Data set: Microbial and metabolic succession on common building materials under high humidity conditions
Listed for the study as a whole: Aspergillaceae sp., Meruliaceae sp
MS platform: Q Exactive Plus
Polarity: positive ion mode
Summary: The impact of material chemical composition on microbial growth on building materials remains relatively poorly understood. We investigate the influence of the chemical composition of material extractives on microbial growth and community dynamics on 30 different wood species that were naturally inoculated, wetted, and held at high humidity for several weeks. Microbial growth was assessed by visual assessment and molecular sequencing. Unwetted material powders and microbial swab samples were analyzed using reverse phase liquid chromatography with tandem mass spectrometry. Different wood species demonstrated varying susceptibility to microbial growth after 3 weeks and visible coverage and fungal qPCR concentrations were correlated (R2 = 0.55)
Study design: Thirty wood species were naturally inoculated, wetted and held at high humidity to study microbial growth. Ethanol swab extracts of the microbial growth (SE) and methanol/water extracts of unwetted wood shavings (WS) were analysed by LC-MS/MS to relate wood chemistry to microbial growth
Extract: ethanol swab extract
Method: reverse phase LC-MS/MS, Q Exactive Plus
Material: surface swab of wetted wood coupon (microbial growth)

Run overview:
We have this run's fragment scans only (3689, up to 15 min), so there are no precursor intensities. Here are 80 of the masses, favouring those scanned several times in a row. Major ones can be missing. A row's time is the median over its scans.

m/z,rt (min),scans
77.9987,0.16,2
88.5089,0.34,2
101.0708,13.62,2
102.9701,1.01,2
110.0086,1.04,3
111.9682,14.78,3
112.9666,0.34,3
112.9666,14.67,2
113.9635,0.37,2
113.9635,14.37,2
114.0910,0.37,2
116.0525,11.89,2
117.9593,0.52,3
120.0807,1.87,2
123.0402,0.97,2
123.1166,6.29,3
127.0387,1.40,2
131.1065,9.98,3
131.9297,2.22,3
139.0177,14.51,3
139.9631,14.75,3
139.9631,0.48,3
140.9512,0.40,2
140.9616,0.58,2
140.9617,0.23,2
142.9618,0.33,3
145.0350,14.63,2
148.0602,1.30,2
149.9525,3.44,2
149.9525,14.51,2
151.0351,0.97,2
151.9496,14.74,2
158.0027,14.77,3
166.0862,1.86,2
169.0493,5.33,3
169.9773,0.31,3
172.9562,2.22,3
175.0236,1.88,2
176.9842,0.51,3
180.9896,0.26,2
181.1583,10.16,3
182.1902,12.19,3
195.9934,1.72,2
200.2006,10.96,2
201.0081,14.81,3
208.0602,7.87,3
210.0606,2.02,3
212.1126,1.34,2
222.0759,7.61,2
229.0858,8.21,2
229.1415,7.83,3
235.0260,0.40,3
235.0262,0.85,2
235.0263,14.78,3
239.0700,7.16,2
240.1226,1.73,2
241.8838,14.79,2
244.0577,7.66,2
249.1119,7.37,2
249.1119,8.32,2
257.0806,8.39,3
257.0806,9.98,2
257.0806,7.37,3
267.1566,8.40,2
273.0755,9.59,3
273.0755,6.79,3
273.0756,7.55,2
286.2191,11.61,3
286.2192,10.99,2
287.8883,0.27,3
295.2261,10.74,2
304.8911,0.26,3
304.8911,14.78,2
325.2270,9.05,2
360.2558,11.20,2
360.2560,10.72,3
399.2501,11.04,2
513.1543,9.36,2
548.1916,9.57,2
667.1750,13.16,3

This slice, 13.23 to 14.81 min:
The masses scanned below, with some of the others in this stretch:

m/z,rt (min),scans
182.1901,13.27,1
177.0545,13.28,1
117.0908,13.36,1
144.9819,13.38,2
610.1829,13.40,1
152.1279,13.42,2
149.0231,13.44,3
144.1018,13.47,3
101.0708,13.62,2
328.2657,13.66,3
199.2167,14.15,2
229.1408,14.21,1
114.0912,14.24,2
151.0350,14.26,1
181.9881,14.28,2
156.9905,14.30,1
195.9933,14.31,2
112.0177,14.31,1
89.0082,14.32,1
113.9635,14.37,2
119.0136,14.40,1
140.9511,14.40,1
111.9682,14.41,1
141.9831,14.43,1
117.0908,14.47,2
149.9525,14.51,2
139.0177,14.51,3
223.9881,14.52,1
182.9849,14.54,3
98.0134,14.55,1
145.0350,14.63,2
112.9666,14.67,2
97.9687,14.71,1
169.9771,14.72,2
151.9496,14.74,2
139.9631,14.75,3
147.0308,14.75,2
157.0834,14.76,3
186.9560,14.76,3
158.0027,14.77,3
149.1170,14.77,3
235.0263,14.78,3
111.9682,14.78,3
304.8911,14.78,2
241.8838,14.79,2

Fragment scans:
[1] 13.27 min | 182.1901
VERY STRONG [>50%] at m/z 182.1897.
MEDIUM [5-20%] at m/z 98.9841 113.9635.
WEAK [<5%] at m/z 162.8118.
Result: Tentative composition C12H24N+.

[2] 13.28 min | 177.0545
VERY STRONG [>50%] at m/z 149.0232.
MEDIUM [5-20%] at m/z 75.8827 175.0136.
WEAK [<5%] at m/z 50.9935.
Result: Ion formula C10H9O3+; adduct and structure open. (p = 0.95)

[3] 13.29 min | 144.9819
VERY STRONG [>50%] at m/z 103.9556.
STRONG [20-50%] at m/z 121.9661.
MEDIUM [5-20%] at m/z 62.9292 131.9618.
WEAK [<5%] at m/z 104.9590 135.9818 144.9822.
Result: Likely inorganic or metal-containing ion. (p = 0.80)

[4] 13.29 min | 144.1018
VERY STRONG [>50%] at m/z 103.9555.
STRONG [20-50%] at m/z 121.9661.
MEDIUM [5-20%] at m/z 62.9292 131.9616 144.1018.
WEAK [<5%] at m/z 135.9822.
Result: Tentative composition C7H14NO2+. Much of the strong signal is not assigned to this ion.

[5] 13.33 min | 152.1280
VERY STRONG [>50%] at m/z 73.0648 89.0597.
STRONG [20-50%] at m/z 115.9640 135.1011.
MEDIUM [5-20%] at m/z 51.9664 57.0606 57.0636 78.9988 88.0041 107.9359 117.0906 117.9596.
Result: [M+NH4]+ of C6H14O3; best candidate, uncertain: 2-(2-Ethoxyethoxy)ethanol, CCOCCOCCO. (p = 0.64).
Chance of each structure for C6H14O3 [M+NH4]+: 2-(2-Ethoxyethoxy)ethanol, CCOCCOCCO, p=0.64 | not listed, p=0.36

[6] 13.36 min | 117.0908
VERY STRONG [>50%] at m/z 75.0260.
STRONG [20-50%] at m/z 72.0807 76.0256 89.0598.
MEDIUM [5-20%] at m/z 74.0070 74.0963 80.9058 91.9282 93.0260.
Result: Ion formula C6H13O2+; adduct and structure open. May be an in-source fragment. Much of the strong signal is not assigned to this ion.

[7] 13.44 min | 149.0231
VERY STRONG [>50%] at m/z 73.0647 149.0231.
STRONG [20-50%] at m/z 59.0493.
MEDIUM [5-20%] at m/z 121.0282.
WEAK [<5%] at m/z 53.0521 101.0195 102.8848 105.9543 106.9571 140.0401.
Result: Tentative composition C8H5O3+. This scan alone may not settle the call.

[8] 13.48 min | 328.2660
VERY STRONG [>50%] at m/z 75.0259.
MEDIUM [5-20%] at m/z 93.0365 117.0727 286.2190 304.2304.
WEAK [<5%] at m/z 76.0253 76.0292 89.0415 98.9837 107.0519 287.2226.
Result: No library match. Tentative formulas, best first: C19H38NOS+, score 0.35. Losses from the precursor: C3H6 to 286.2190.

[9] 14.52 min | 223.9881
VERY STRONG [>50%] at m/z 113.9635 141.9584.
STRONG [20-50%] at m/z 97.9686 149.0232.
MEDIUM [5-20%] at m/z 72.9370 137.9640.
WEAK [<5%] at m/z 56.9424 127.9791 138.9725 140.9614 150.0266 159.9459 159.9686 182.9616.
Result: Likely inorganic or metal-containing ion. (p = 0.80)

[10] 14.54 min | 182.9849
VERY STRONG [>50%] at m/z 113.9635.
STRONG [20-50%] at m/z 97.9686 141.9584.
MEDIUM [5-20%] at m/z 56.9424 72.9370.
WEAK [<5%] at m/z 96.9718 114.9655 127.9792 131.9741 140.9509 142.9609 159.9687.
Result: Likely inorganic or metal-containing ion. (p = 0.80)

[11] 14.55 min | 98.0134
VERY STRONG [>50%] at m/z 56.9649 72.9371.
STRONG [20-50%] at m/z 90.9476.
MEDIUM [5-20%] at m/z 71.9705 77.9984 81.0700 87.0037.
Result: Likely inorganic or metal-containing ion. (p = 0.80)

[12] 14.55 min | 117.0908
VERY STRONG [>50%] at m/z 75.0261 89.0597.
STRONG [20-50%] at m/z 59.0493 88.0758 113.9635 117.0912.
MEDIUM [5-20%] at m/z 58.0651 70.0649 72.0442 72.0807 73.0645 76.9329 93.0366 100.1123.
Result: Tentative composition C6H13O2+. Much of the strong signal is not assigned to this ion.

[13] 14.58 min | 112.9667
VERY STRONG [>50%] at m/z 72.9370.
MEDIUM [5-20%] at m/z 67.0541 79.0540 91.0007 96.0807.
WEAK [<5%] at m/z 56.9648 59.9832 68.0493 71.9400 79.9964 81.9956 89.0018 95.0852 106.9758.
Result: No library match. Formula: undetermined.

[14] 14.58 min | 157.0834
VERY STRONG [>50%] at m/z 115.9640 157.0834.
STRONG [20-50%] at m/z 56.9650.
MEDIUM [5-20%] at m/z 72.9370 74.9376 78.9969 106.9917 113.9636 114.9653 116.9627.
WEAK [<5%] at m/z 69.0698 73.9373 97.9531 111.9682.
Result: Ion formula C6H14NaO3+; adduct and structure open. This ion alone may not settle the call. Much of the strong signal is not assigned to this ion.

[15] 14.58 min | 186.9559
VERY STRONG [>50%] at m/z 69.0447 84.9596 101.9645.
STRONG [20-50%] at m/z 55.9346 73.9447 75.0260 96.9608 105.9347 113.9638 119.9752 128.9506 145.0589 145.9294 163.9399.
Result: Likely inorganic or metal-containing ion. (p = 0.80)

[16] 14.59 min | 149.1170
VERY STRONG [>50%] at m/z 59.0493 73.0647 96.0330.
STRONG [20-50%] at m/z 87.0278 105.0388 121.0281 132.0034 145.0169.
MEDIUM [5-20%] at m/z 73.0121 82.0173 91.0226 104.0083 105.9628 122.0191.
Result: C7H17O3+; most likely C7H16O3 as [M+H]+. No structure assigned.

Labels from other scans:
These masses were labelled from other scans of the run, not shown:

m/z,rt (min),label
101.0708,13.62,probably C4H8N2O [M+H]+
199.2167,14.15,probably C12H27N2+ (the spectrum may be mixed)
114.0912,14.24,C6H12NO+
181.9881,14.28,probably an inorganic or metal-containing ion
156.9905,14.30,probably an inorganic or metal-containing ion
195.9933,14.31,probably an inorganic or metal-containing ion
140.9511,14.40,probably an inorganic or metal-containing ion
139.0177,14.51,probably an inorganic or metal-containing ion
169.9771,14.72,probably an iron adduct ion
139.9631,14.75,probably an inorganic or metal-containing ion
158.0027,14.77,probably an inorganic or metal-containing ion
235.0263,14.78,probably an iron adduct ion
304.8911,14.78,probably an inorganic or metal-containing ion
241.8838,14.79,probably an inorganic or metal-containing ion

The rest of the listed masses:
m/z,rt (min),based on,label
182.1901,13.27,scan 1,tentatively C12H24N+
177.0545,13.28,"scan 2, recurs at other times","C10H9O3+ (perhaps background, or a peak's tail)"
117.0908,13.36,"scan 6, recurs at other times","probably C6H13O2+ (the spectrum may be mixed) (perhaps background, or a peak's tail)"
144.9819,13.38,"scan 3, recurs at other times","probably an inorganic or metal-containing ion (perhaps background, or a peak's tail)"
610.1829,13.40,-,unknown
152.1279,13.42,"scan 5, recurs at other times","tentatively 2-(2-Ethoxyethoxy)ethanol, C6H14O3 [M+NH4]+, usually a lab contaminant (perhaps background, or a peak's tail)"
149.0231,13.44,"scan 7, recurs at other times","tentatively C8H5O3+ (perhaps background, or a peak's tail)"
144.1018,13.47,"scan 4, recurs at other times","tentatively C7H14NO2+ (the spectrum may be mixed) (perhaps background, or a peak's tail)"
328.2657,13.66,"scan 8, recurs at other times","unknown (perhaps background, or a peak's tail)"
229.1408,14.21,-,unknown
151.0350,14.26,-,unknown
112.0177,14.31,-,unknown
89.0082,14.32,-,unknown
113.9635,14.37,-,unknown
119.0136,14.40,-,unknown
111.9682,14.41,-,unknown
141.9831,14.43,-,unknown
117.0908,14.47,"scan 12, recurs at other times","tentatively C6H13O2+ (the spectrum may be mixed) (perhaps background, or a peak's tail)"
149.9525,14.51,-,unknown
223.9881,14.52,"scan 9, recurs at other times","probably an inorganic or metal-containing ion (perhaps background, or a peak's tail)"
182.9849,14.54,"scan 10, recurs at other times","probably an inorganic or metal-containing ion (perhaps background, or a peak's tail)"
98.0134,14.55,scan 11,probably an inorganic or metal-containing ion
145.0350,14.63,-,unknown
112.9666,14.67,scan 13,unknown
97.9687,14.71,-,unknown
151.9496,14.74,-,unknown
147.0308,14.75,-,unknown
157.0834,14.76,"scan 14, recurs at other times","probably C6H14NaO3+ (the spectrum may be mixed) (perhaps background, or a peak's tail)"
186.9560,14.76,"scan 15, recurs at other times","probably an inorganic or metal-containing ion (perhaps background, or a peak's tail)"
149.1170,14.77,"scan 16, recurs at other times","probably C7H16O3 [M+H]+ (perhaps background, or a peak's tail)"
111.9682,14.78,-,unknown